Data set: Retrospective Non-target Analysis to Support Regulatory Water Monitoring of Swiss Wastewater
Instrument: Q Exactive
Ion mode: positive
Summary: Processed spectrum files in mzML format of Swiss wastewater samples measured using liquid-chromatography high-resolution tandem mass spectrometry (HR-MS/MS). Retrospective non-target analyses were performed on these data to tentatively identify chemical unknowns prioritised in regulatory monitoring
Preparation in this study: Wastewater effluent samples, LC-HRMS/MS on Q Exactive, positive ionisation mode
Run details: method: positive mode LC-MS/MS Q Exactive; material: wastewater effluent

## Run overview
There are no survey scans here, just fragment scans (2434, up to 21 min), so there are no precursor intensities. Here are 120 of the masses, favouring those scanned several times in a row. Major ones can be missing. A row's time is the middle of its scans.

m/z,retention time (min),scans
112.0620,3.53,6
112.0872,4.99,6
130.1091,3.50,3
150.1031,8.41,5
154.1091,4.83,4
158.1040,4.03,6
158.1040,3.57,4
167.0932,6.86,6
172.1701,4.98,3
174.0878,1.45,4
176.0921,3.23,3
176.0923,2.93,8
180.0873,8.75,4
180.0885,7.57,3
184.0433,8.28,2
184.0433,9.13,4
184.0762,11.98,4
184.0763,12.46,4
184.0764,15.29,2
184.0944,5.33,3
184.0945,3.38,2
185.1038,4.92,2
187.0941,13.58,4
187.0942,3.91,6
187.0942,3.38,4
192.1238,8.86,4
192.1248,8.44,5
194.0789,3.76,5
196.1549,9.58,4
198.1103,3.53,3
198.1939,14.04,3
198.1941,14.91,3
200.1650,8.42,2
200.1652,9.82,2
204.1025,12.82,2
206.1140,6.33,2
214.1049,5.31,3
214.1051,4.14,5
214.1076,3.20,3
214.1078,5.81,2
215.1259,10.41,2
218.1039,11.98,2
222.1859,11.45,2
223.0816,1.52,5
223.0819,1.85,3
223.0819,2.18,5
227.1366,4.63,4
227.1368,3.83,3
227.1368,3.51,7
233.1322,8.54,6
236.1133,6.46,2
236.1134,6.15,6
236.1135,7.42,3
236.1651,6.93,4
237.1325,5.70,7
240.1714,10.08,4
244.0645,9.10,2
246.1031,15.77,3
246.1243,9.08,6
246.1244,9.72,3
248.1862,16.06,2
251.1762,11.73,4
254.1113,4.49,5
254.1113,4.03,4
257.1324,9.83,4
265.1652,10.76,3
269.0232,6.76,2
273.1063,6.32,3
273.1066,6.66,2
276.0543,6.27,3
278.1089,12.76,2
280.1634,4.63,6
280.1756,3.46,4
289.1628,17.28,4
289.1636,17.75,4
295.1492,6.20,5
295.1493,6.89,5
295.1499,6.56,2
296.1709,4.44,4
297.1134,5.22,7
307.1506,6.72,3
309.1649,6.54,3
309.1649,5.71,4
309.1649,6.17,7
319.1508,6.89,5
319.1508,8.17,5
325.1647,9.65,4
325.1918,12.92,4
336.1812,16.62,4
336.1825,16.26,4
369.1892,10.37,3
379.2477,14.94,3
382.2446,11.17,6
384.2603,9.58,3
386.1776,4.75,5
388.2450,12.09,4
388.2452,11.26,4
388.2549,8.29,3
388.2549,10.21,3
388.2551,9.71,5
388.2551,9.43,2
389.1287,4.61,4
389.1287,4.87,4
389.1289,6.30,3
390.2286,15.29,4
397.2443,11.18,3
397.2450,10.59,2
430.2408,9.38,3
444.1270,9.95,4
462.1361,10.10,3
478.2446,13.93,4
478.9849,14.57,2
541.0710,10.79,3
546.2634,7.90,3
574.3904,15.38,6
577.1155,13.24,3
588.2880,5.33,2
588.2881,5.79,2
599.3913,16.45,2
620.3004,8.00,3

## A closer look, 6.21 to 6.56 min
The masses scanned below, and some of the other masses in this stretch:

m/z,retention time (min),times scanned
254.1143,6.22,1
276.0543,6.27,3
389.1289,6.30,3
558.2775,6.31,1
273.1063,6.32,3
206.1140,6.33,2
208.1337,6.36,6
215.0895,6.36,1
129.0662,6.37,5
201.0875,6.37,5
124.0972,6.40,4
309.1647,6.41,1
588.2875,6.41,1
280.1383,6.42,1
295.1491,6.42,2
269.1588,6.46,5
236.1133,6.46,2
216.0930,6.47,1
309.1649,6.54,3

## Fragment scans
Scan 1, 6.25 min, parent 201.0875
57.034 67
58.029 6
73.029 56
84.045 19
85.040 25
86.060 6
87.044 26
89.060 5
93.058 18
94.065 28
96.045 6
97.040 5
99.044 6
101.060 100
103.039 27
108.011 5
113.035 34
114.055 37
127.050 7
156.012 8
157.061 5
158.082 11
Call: The ion is C8H13N2O4+.
Assigned peaks:
  57.034 C3H5O+ loss of C5H8N2O3
  58.029 C2H4NO+ loss of C6H9NO3
  73.029 C3H5O2+ loss of C5H8N2O2
  84.045 C4H6NO+ loss of C4H7NO3
  85.040 C3H5N2O+ loss of C5H8O3
  86.060 C4H8NO+ loss of C4H5NO3
  87.044 C4H7O2+ loss of C4H6N2O2
  89.060 C4H9O2+ loss of C4H4N2O2
  93.058 C6H7N+•
  94.065 C6H8N+ loss of C2H5NO4
  96.045 C5H6NO+ loss of C3H7NO3
  97.040 C4H5N2O+ loss of C4H8O3
  99.044 C5H7O2+ loss of C3H6N2O2
  101.060 C5H9O2+ loss of C3H4N2O2
  103.039 C4H7O3+ loss of C4H6N2O
  113.035 C4H5N2O2+ loss of C4H8O2
  114.055 C5H8NO2+ loss of C3H5NO2
  127.050 C5H7N2O2+ loss of C3H6O2
  157.061 C6H9N2O3+ loss of C2H4O
  158.082 C7H12NO3+ loss of HNCO

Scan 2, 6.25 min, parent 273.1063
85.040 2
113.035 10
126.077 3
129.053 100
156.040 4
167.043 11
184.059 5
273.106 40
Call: Ion C9H18N2NaO6+, likely [M+Na]+ of C9H18N2O6; structure open. Class: Carboxylic acids and derivatives.
Assigned peaks:
  113.035 C4H5N2O2+
  129.053 C4H10NaO3+ loss of C5H8N2O3
  167.043 C5H8N2NaO3+ loss of C4H10O3
  184.059 C6H11NNaO4+ loss of C3H7NO2
  273.106 C9H18N2NaO6+ (precursor)

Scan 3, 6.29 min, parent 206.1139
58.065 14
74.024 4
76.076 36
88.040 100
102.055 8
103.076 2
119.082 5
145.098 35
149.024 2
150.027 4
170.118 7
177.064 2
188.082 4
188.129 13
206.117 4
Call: The ion is C7H16N3O4+. Class: Carboxylic acids and derivatives.
Assigned peaks:
  58.065 C3H8N+ loss of C4H8N2O4
  76.076 C3H10NO+ loss of C4H6N2O3
  88.040 C3H6NO2+ loss of C4H10N2O2
  102.055 C4H8NO2+ loss of C3H8N2O2
  119.082 C4H11N2O2+ loss of C3H5NO2
  145.098 C6H13N2O2+ loss of CH3NO2

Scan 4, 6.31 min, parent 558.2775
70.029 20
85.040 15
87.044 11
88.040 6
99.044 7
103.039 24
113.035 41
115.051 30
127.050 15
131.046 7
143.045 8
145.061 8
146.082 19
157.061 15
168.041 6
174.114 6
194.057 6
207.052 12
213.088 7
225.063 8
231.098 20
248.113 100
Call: Small ions: 168.041 C6H6N3O3+, 157.061 C6H9N2O3+, 146.082 C6H12NO3+, 145.061 C5H9N2O3+, 143.045 C5H7N2O3+, 127.050 C5H7N2O2+, 115.051 C4H7N2O2+, 113.035 C4H5N2O2+, 103.039 C4H7O3+, 99.044 C5H7O2+, 88.040 C3H6NO2+, 87.044 C4H7O2+, 85.040 C3H5N2O+, 70.029 C3H4NO+.

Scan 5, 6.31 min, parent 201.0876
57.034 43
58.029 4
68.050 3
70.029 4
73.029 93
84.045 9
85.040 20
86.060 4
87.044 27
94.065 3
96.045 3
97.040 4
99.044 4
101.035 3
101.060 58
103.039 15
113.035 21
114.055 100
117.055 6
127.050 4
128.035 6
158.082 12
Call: The ion is C8H13N2O4+.
Assigned peaks:
  57.034 C3H5O+ loss of C5H8N2O3
  73.029 C3H5O2+ loss of C5H8N2O2
  84.045 C4H6NO+ loss of C4H7NO3
  85.040 C3H5N2O+ loss of C5H8O3
  87.044 C4H7O2+ loss of C4H6N2O2
  99.044 C5H7O2+ loss of C3H6N2O2
  101.060 C5H9O2+ loss of C3H4N2O2
  103.039 C4H7O3+ loss of C4H6N2O
  113.035 C4H5N2O2+ loss of C4H8O2
  114.055 C5H8NO2+ loss of C3H5NO2
  117.055 C5H9O3+ loss of C3H4N2O
  128.035 C5H6NO3+ loss of C3H7NO
  158.082 C7H12NO3+ loss of HNCO

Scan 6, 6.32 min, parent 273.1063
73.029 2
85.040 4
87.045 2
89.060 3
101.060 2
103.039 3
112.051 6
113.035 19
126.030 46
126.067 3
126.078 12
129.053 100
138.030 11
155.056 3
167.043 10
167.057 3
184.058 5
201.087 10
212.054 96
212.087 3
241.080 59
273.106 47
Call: Ion C9H18N2NaO6+, likely [M+Na]+ of C9H18N2O6; structure open. Class: Carboxylic acids and derivatives.
Assigned peaks:
  113.035 C4H5N2O2+
  129.053 C4H10NaO3+ loss of C5H8N2O3
  167.043 C5H8N2NaO3+ loss of C4H10O3
  184.058 C6H11NNaO4+ loss of C3H7NO2
  201.087 C8H13N2O4+
  212.054 C7H11NNaO5+ loss of C2H7NO
  241.080 C8H14N2NaO5+ loss of CH4O
  273.106 C9H18N2NaO6+ (precursor)

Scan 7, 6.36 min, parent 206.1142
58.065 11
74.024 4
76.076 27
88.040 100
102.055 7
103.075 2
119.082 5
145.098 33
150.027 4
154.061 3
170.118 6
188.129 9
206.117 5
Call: Ion C7H16N3O4+, likely [M+H]+ of C7H15N3O4; structure open. Class: Carboxylic acids and derivatives.
Assigned peaks:
  58.065 C3H8N+ loss of C4H8N2O4
  76.076 C3H10NO+ loss of C4H6N2O3
  88.040 C3H6NO2+ loss of C4H10N2O2
  102.055 C4H8NO2+ loss of C3H8N2O2
  119.082 C4H11N2O2+ loss of C3H5NO2
  145.098 C6H13N2O2+ loss of CH3NO2

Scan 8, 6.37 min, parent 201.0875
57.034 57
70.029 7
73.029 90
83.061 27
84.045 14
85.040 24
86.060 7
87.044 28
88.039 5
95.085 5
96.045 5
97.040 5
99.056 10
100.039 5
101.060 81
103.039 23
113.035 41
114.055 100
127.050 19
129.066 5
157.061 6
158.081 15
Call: The ion is C8H13N2O4+.
Assigned peaks:
  57.034 C3H5O+ loss of C5H8N2O3
  70.029 C3H4NO+ loss of C5H9NO3
  73.029 C3H5O2+ loss of C5H8N2O2
  83.061 C4H7N2+ loss of C4H6O4
  84.045 C4H6NO+ loss of C4H7NO3
  85.040 C3H5N2O+ loss of C5H8O3
  86.060 C4H8NO+ loss of C4H5NO3
  87.044 C4H7O2+ loss of C4H6N2O2
  88.039 C3H6NO2+ loss of C5H7NO2
  95.085 C7H11+ loss of CH2N2O4
  96.045 C5H6NO+ loss of C3H7NO3
  97.040 C4H5N2O+ loss of C4H8O3
  99.056 C4H7N2O+ loss of C4H6O3
  100.039 C4H6NO2+ loss of C4H7NO2
  101.060 C5H9O2+ loss of C3H4N2O2
  103.039 C4H7O3+ loss of C4H6N2O
  113.035 C4H5N2O2+ loss of C4H8O2
  114.055 C5H8NO2+ loss of C3H5NO2
  127.050 C5H7N2O2+ loss of C3H6O2
  129.066 C5H9N2O2+ loss of C3H4O2
  157.061 C6H9N2O3+ loss of C2H4O
  158.081 C7H12NO3+ loss of HNCO

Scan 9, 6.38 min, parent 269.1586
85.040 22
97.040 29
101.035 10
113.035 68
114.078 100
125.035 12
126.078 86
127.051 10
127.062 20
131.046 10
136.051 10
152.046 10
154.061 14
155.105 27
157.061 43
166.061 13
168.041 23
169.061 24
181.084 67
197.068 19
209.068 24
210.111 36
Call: Small ions: 101.035 C3H5N2O2+, 85.040 C3H5N2O+.

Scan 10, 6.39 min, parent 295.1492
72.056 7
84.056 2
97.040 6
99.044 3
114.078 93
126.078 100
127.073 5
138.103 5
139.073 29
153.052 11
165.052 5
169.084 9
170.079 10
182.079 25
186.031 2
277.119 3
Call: Small ions: 97.040 C4H5N2O+, 72.056 C2H6N3+.

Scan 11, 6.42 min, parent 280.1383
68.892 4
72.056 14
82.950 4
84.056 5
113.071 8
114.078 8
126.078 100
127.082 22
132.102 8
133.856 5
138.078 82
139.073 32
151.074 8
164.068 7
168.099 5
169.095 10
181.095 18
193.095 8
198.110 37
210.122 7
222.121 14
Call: Small ions: 138.078 C5H8N5+, 132.102 C6H14NO2+, 113.071 C5H9N2O+, 84.056 C3H6N3+, 72.056 C2H6N3+.

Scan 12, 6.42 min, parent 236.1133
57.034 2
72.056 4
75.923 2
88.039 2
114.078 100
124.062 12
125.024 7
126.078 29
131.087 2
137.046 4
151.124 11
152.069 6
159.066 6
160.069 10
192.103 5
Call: Tentative composition C9H18NO6+. The call may need more than this one scan. Much of the strong signal is not assigned to this ion.

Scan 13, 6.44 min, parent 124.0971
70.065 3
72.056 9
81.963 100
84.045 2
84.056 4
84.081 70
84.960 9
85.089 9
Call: No confident match or formula.

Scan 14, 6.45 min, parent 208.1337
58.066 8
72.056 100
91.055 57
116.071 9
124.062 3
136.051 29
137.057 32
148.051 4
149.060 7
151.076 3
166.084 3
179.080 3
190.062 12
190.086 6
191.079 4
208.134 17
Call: The ion is C12H18NO2+. This scan alone may not settle the call.

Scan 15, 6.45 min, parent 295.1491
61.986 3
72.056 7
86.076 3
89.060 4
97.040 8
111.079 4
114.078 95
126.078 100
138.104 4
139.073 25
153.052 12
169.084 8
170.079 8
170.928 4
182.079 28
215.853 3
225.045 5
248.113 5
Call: Small ions: 97.040 C4H5N2O+, 72.056 C2H6N3+.

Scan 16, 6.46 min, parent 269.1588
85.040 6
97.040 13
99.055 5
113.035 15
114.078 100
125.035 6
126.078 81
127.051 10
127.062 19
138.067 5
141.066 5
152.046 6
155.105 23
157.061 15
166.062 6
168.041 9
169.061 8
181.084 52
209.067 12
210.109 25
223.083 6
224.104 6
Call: Small ions: 99.055 C4H7N2O+, 85.040 C3H5N2O+.

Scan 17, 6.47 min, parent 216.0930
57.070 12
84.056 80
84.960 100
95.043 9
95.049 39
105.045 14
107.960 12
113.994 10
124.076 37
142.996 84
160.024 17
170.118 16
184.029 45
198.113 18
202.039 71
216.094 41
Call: Small ions: 170.118 C9H16NO2+, 84.056 C3H6N3+.

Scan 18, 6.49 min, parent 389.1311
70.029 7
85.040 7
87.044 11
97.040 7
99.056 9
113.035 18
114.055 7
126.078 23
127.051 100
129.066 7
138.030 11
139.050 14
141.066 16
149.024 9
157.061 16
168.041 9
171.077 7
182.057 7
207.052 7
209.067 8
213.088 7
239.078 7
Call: Ion C14H21N4O9+, likely [M+H]+ of C14H20N4O9; structure open.
Assigned peaks:
  70.029 C3H4NO+
  85.040 C3H5N2O+
  87.044 C4H7O2+
  97.040 C4H5N2O+
  99.056 C4H7N2O+
  113.035 C4H5N2O2+
  114.055 C5H8NO2+
  127.051 C5H7N2O2+
  129.066 C5H9N2O2+
  138.030 C5H4N3O2+
  139.050 C6H7N2O2+
  141.066 C6H9N2O2+
  149.024 C8H5O3+
  157.061 C6H9N2O3+
  168.041 C6H6N3O3+
  171.077 C7H11N2O3+
  182.057 C7H8N3O3+
  207.052 C8H7N4O3+ loss of C6H14O6
  209.067 C8H9N4O3+ loss of C6H12O6
  213.088 C9H13N2O4+ loss of C5H8N2O5

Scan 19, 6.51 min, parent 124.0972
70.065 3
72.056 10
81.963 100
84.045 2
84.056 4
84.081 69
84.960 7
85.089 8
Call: Not annotated.

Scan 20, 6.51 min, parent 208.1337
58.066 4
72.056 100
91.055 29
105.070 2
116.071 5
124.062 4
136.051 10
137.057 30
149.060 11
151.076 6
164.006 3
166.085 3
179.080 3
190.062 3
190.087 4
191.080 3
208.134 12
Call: The ion is C12H18NO2+. This scan alone may not settle the call.

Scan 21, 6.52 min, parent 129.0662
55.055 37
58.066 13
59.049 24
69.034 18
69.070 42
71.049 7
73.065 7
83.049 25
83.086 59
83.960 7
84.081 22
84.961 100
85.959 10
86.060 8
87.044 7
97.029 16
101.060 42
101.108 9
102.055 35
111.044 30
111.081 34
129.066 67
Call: The ion is C5H9N2O2+.

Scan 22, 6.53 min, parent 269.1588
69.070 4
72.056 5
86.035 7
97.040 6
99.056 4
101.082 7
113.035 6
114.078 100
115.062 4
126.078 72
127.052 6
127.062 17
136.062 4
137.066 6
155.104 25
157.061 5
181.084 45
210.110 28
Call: Small ions: 101.082 C3H9N4+, 72.056 C2H6N3+.

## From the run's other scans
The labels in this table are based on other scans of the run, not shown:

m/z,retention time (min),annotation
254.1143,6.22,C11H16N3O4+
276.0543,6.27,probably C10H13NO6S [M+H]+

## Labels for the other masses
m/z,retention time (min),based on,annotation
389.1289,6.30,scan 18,probably C14H20N4O9 [M+H]+
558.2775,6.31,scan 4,unassigned
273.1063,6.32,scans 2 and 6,probably C9H18N2O6 [M+Na]+
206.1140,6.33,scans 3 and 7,probably C7H15N3O4 [M+H]+
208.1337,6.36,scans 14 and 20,probably C12H18NO2+
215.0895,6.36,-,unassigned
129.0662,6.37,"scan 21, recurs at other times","probably C5H9N2O2+ (perhaps background, or a peak's tail)"
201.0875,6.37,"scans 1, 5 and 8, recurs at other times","C8H13N2O4+ (perhaps background, or a peak's tail)"
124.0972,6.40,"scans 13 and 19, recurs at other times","unassigned (perhaps background, or a peak's tail)"
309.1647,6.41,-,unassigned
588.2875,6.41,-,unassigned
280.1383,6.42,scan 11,unassigned
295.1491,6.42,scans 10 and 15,unassigned
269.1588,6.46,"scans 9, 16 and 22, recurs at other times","unassigned (perhaps background, or a peak's tail)"
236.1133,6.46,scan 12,tentatively C9H18NO6+ (the spectrum may be mixed)
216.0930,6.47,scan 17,unassigned
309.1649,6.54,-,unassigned